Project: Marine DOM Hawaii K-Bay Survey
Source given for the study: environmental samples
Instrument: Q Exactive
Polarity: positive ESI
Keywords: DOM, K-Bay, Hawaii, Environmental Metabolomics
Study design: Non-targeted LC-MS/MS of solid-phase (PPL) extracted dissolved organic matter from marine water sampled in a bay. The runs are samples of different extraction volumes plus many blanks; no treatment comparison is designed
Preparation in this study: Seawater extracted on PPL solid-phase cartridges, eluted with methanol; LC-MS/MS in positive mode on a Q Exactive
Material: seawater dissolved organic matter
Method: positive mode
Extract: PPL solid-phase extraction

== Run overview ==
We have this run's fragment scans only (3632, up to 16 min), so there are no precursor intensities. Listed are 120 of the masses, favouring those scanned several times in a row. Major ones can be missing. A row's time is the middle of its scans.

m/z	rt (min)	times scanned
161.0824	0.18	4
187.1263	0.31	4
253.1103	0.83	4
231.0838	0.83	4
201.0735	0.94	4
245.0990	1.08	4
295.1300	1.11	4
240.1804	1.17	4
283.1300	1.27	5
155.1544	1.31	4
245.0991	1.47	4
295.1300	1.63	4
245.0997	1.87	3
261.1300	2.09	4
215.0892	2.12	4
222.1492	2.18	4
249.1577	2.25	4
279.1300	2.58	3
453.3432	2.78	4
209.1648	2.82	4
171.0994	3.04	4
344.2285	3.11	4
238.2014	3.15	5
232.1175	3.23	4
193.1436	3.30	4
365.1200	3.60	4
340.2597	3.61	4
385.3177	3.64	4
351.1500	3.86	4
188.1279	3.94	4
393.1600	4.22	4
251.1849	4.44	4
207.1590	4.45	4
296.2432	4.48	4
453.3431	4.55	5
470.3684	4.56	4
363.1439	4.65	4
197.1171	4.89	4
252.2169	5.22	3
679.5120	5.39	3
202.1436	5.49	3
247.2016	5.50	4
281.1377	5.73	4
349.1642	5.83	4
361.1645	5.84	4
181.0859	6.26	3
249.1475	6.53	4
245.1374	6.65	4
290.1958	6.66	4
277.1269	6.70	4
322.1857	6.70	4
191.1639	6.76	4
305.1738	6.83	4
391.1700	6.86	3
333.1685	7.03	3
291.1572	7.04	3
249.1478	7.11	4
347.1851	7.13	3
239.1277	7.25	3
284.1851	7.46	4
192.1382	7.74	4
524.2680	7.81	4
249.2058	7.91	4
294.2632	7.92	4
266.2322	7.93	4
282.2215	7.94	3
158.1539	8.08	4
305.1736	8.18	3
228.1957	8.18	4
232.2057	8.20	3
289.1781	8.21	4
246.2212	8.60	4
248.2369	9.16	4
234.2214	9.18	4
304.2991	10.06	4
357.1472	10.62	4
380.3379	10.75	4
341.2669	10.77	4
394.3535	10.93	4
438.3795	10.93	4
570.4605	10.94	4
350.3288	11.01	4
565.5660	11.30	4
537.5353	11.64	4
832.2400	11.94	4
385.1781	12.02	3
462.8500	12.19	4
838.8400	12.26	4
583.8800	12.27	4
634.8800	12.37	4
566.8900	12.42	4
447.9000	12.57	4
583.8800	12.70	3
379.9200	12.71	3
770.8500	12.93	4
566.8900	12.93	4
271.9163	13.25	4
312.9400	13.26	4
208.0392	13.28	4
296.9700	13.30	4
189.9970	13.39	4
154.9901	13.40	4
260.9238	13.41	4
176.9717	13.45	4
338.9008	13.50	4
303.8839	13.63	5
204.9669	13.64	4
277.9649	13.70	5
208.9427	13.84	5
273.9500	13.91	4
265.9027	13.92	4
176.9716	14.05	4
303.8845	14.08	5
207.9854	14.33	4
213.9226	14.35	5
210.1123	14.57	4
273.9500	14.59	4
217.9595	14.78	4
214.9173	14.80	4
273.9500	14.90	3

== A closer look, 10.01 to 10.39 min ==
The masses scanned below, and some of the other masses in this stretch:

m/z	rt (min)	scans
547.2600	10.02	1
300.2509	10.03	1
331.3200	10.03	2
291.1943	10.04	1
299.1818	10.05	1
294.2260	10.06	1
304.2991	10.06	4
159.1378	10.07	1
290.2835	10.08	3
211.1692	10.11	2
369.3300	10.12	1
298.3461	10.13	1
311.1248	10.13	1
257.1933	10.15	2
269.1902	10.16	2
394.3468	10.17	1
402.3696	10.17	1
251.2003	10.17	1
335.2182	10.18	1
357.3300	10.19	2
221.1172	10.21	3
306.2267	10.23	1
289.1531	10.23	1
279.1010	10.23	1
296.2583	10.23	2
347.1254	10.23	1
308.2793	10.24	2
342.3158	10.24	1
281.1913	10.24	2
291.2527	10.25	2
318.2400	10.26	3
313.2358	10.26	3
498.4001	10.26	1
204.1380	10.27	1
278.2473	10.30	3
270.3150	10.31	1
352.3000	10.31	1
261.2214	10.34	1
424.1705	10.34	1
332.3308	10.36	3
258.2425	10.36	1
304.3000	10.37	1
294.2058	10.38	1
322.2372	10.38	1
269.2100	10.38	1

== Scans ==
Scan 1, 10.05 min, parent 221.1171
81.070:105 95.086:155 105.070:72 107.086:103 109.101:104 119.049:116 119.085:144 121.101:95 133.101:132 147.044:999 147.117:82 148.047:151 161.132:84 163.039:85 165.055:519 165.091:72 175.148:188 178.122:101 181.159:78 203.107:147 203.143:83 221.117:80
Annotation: Ion C13H17O3+, likely [M+H]+ of C13H16O3; structure open.
Assigned peaks: 81.070 C6H9+; 95.086 C7H11+; 105.070 C8H9+; 107.086 C8H11+; 109.101 C8H13+; 119.049 C8H7O+; 119.085 C9H11+; 121.101 C9H13+; 133.101 C10H13+ (C3H4O3 lost); 147.044 C9H7O2+ (C4H10O lost); 147.117 C11H15+ (C2H2O3 lost); 163.039 C9H7O3+ (C4H10 lost); 165.055 C9H9O3+ (C4H8 lost); 165.091 C10H13O2+ (C3H4O lost); 203.107 C13H15O2+ (H2O lost); 221.117 precursor

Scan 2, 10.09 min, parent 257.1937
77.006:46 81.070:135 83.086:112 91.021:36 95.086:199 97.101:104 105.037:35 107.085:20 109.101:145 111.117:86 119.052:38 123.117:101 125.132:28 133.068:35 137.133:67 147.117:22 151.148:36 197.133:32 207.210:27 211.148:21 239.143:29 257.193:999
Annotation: Ion C15H29OS+, likely [M+H]+ of C15H28OS; structure open.
Assigned peaks: 77.006 C2H5OS+; 81.070 C6H9+; 83.086 C6H11+; 91.021 C3H7OS+; 95.086 C7H11+; 97.101 C7H13+; 105.037 C4H9OS+; 107.085 C8H11+; 109.101 C8H13+; 111.117 C8H15+; 119.052 C5H11OS+; 123.117 C9H15+; 125.132 C9H17+; 133.068 C6H13OS+; 137.133 C10H17+; 151.148 C11H19+; 207.210 C15H27+ (H2OS lost); 257.193 precursor

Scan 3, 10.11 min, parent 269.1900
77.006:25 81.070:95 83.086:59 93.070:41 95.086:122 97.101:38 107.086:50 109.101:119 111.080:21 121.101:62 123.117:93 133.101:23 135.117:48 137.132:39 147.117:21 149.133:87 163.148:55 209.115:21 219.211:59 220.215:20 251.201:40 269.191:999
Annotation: Tentative composition C19H25O+. This scan alone may not settle the call.
Assigned peaks: 81.070 C6H9+; 83.086 C6H11+; 93.070 C7H9+; 95.086 C7H11+; 97.101 C7H13+; 107.086 C8H11+; 109.101 C8H13+; 111.080 C7H11O+; 121.101 C9H13+; 123.117 C9H15+; 133.101 C10H13+; 135.117 C10H15+; 137.132 C10H17+; 147.117 C11H15+; 149.133 C11H17+; 163.148 C12H19+; 269.191 precursor

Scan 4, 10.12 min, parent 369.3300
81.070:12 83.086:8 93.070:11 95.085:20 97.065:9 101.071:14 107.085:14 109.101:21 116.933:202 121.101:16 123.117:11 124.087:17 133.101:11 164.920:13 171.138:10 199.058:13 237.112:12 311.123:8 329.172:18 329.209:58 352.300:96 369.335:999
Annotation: By mass alone: 133.101 C10H13+, 123.117 C9H15+, 121.101 C9H13+, 109.101 C8H13+, 107.085 C8H11+, 101.071 C4H9N2O+, 95.085 C7H11+, 93.070 C7H9+, 81.070 C6H9+.

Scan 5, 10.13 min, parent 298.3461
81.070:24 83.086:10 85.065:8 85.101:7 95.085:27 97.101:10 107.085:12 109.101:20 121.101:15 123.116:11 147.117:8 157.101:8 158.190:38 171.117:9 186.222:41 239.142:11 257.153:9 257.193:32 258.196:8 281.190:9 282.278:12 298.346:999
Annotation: Tentative composition C20H44N+.

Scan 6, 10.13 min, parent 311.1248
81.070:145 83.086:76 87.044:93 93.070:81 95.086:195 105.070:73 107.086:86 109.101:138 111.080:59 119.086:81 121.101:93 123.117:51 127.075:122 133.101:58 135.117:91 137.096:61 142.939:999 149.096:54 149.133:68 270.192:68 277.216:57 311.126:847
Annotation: By mass alone: 149.133 C11H17+, 135.117 C10H15+, 133.101 C10H13+, 123.117 C9H15+, 121.101 C9H13+, 119.086 C9H11+, 109.101 C8H13+, 107.086 C8H11+, 105.070 C8H9+, 95.086 C7H11+, 93.070 C7H9+, 87.044 C4H7O2+, 83.086 C6H11+, 81.070 C6H9+.

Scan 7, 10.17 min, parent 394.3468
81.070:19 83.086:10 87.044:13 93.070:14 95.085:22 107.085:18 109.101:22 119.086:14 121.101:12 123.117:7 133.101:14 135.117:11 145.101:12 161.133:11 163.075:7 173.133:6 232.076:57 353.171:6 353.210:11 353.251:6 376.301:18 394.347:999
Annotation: By mass alone: 173.133 C13H17+, 161.133 C12H17+, 145.101 C11H13+, 135.117 C10H15+, 133.101 C10H13+, 123.117 C9H15+, 121.101 C9H13+, 119.086 C9H11+, 109.101 C8H13+, 107.085 C8H11+, 95.085 C7H11+, 93.070 C7H9+, 87.044 C4H7O2+, 83.086 C6H11+, 81.070 C6H9+.

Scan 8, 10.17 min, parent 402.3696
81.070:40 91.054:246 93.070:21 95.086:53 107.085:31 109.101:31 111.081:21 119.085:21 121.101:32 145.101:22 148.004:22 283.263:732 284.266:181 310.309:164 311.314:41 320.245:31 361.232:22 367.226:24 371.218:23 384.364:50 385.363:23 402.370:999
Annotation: By mass alone: 95.086 C7H11+, 91.054 C7H7+, 81.070 C6H9+.

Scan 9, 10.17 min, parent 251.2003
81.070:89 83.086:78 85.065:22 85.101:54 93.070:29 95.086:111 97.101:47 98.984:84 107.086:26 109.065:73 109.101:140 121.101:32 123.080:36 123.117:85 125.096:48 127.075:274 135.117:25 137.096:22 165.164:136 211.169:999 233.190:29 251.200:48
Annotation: Ion formula C16H27O2+; adduct and structure open.
Assigned peaks: 81.070 C6H9+; 83.086 C6H11+; 85.101 C6H13+; 95.086 C7H11+; 97.101 C7H13+; 109.065 C7H9O+; 109.101 C8H13+; 123.117 C9H15+; 125.096 C8H13O+; 127.075 C7H11O2+; 165.164 C12H21+ (C4H6O2 lost); 211.169 C13H23O2+ (C3H4 lost); 251.200 precursor

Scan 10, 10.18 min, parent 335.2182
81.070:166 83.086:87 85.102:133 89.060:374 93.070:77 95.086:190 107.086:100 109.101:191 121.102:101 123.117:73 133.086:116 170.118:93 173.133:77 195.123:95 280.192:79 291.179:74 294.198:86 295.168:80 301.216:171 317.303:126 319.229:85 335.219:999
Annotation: Tentative composition C18H32NaO4+.
Assigned peaks: 81.070 C6H9+; 83.086 C6H11+; 85.102 C6H13+; 93.070 C7H9+; 95.086 C7H11+; 107.086 C8H11+; 109.101 C8H13+; 121.102 C9H13+; 123.117 C9H15+; 173.133 C13H17+; 335.219 precursor

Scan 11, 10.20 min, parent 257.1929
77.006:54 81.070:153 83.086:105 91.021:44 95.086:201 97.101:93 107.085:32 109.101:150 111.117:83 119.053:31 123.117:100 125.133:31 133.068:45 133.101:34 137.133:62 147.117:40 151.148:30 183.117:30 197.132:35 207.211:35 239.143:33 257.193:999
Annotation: Ion C15H29OS+, likely [M+H]+ of C15H28OS; structure open.
Assigned peaks: 77.006 C2H5OS+; 81.070 C6H9+; 83.086 C6H11+; 91.021 C3H7OS+; 95.086 C7H11+; 97.101 C7H13+; 107.085 C8H11+; 109.101 C8H13+; 111.117 C8H15+; 119.053 C5H11OS+; 123.117 C9H15+; 125.133 C9H17+; 133.068 C6H13OS+; 133.101 C10H13+; 137.133 C10H17+; 151.148 C11H19+; 207.211 C15H27+ (H2OS lost); 257.193 precursor

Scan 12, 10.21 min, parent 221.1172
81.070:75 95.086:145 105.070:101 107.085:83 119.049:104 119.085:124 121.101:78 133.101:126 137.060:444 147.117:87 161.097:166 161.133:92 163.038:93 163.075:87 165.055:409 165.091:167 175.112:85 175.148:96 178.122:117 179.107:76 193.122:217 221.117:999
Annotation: Ion formula C13H17O3+; adduct and structure open. This scan alone may not settle the call.
Assigned peaks: 81.070 C6H9+; 95.086 C7H11+; 105.070 C8H9+; 107.085 C8H11+; 119.049 C8H7O+; 119.085 C9H11+; 121.101 C9H13+; 133.101 C10H13+ (C3H4O3 lost); 137.060 C8H9O2+ (C5H8O lost); 147.117 C11H15+ (C2H2O3 lost); 161.097 C11H13O+ (C2H4O2 lost); 163.038 C9H7O3+ (C4H10 lost); 163.075 C10H11O2+ (C3H6O lost); 165.055 C9H9O3+ (C4H8 lost); 165.091 C10H13O2+ (C3H4O lost); 175.112 C12H15O+ (CH2O2 lost); 179.107 C11H15O2+ (C2H2O lost); 193.122 C12H17O2+ (CO lost); 221.117 precursor

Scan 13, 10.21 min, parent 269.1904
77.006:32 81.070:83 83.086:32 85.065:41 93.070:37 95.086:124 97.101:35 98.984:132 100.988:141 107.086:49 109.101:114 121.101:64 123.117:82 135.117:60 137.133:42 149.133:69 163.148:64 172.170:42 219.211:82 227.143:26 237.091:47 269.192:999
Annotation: Tentative composition C19H25O+.
Assigned peaks: 81.070 C6H9+; 83.086 C6H11+; 85.065 C5H9O+; 93.070 C7H9+; 95.086 C7H11+; 97.101 C7H13+; 107.086 C8H11+; 109.101 C8H13+; 121.101 C9H13+; 123.117 C9H15+; 135.117 C10H15+; 137.133 C10H17+; 149.133 C11H17+; 163.148 C12H19+; 227.143 C16H19O+ (C3H6 lost); 269.192 precursor

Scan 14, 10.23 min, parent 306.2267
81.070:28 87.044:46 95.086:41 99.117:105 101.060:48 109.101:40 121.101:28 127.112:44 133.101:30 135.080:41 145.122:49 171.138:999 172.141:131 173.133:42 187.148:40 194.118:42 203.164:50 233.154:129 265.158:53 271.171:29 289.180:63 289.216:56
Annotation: By mass alone: 99.117 C7H15+. Candidate ion formulas, none certain: C15H32NO5+ 0.13.

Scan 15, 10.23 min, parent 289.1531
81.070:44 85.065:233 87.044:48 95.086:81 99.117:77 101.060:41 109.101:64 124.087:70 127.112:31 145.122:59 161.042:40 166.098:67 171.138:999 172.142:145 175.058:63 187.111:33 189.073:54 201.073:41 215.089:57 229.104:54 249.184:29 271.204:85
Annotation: By mass alone: 109.101 C8H13+, 99.117 C7H15+, 95.086 C7H11+.

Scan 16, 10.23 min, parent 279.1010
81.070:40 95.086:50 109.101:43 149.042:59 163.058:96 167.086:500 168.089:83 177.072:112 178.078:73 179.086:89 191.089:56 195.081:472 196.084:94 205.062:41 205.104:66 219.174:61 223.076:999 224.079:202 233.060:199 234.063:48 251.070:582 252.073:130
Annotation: Ion C18H15O3+, likely [M+H]+ of C18H14O3; structure open.
Assigned peaks: 167.086 C13H11+; 179.086 C14H11+; 195.081 C14H11O+ (C4H4O2 lost); 223.076 C15H11O2+ (C3H4O lost); 233.060 C16H9O2+ (C2H6O lost); 251.070 C16H11O3+ (C2H4 lost)
Ranked candidates for C18H14O3 [M+H]+: 2-ethoxy-3-phenylnaphthalene-1,4-dione, CCOC1=C(c2ccccc2)C(=O)c2ccccc2C1=O: 34%; 2-ethoxy-6-phenylnaphthalene-1,4-dione, CCOC1=CC(=O)c2cc(-c3ccccc3)ccc2C1=O: 12%; 2-(4-ethoxyphenyl)naphthalene-1,4-dione, CCOc1ccc(C2=CC(=O)c3ccccc3C2=O)cc1: 5%; 2-ethoxy-5-phenylnaphthalene-1,4-dione, CCOC1=CC(=O)c2c(cccc2-c2ccccc2)C1=O: 3%; not listed: 46%

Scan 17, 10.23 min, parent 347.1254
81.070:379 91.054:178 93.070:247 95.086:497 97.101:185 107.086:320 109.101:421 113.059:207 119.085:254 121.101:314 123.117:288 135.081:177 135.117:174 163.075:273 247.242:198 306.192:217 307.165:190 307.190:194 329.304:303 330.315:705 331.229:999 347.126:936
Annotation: Tentative composition C20H20NaO4+.
Assigned peaks: 81.070 C6H9+; 91.054 C7H7+; 93.070 C7H9+; 95.086 C7H11+; 97.101 C7H13+; 107.086 C8H11+; 109.101 C8H13+; 113.059 C6H9O2+; 119.085 C9H11+; 121.101 C9H13+; 123.117 C9H15+; 135.081 C9H11O+; 135.117 C10H15+; 163.075 C10H11O2+; 347.126 precursor

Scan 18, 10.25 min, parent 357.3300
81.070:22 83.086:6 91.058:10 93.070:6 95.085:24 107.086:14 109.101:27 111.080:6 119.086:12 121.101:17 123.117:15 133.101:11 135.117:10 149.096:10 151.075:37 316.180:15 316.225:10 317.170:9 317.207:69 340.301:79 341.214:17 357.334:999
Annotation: By mass alone: 135.117 C10H15+, 133.101 C10H13+, 123.117 C9H15+, 121.101 C9H13+, 119.086 C9H11+, 109.101 C8H13+, 107.086 C8H11+, 95.085 C7H11+, 93.070 C7H9+, 83.086 C6H11+, 81.070 C6H9+.

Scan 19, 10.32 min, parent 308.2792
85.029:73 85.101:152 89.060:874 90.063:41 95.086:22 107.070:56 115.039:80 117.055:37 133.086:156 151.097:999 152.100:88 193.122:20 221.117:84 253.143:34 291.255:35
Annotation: Tentatively 2-[2-(2-decoxyethoxy)ethoxy]ethanol, CCCCCCCCCCOCCOCCOCCO or a related isomer (C16H34O4, [M+NH4]+). Likely class: Organooxygen compounds.
Assigned peaks: 85.029 C4H5O2+; 85.101 C6H13+; 107.070 C4H11O3+; 151.097 C6H15O4+

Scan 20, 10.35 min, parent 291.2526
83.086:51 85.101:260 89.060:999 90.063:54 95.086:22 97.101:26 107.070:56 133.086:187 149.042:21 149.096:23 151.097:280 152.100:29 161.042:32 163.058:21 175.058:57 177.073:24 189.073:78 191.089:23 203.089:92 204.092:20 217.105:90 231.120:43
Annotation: Appears at about the same time as scan 19, and together they fit one molecule, C16H34O4, as [M+NH4]+ there and [M+H]+ here. Tentatively 2-[2-(2-decoxyethoxy)ethoxy]ethanol, CCCCCCCCCCOCCOCCOCCO or a related isomer (C16H34O4, [M+H]+).
Assigned peaks: 83.086 C6H11+; 85.101 C6H13+; 107.070 C4H11O3+; 151.097 C6H15O4+

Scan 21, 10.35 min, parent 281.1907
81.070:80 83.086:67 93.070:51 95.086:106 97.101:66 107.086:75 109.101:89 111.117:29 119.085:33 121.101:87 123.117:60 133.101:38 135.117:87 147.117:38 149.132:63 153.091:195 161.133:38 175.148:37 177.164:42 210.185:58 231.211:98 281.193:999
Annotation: Ion C15H30NaOS+, likely [M+Na]+ of C15H30OS; structure open. This ion alone may not settle the call.
Assigned peaks: 81.070 C6H9+; 83.086 C6H11+; 93.070 C7H9+; 95.086 C7H11+; 97.101 C7H13+; 107.086 C8H11+; 109.101 C8H13+; 111.117 C8H15+; 121.101 C9H13+; 123.117 C9H15+; 135.117 C10H15+; 149.132 C11H17+; 177.164 C13H21+; 281.193 precursor

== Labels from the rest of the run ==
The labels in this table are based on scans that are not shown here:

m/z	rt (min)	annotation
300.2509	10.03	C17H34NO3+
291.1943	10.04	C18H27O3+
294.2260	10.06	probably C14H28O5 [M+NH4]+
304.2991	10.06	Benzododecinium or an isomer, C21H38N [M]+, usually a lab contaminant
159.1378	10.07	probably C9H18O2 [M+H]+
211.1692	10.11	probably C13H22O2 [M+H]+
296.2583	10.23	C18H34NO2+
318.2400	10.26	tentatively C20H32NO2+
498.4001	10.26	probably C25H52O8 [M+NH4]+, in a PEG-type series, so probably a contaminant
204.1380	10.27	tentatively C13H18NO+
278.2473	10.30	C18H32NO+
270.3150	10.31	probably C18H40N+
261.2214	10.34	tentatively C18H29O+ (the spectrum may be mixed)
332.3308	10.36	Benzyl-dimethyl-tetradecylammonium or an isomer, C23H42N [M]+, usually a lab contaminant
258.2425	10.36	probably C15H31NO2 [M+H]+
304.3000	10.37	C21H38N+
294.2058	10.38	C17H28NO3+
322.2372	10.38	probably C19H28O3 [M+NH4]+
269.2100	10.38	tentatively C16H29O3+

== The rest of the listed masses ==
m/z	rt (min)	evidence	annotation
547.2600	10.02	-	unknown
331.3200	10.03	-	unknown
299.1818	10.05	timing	probably [M+Na]+ of the molecule that gives 294.2260 (C14H28O5)
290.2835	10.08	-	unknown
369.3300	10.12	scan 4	unknown
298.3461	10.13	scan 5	tentatively C20H44N+
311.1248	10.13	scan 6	unknown
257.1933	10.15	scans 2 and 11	probably C15H28OS [M+H]+
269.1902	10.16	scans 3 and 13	tentatively C19H25O+
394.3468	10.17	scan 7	unknown
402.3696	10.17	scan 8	unknown
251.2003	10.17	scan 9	C16H27O2+
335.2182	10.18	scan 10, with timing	tentatively C18H32NaO4+, though it may just be [M+2Na-H]+ of the molecule that gives 291.2527 (tentatively 2-[2-(2-decoxyethoxy)ethoxy]ethanol or an isomer), usually a lab contaminant
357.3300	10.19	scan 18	unknown
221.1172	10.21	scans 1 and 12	probably C13H16O3 [M+H]+
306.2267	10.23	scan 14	unknown
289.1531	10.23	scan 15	unknown
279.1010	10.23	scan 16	probably C18H14O3 [M+H]+
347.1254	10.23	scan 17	tentatively C20H20NaO4+
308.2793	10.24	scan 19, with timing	probably [M+NH4]+ of the molecule that gives 291.2527 (tentatively 2-[2-(2-decoxyethoxy)ethoxy]ethanol or an isomer), usually a lab contaminant
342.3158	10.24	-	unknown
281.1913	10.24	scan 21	probably C15H30OS [M+Na]+
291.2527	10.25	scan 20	tentatively 2-[2-(2-decoxyethoxy)ethoxy]ethanol or an isomer, C16H34O4 [M+H]+, usually a lab contaminant
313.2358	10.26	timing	probably [M+Na]+ of the molecule that gives 291.2527 (tentatively 2-[2-(2-decoxyethoxy)ethoxy]ethanol or an isomer), usually a lab contaminant
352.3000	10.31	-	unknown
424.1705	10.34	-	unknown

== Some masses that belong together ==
- At 10.06 min, 2 masses probably come from one molecule, C14H28O5: 294.2260 [M+NH4]+ and 299.1818 [M+Na]+.
- At 10.25 min, 3 masses probably come from one molecule, tentatively 2-[2-(2-decoxyethoxy)ethoxy]ethanol or an isomer (C16H34O4), usually a lab contaminant: 291.2527 [M+H]+, 313.2358 [M+Na]+ and 308.2793 [M+NH4]+.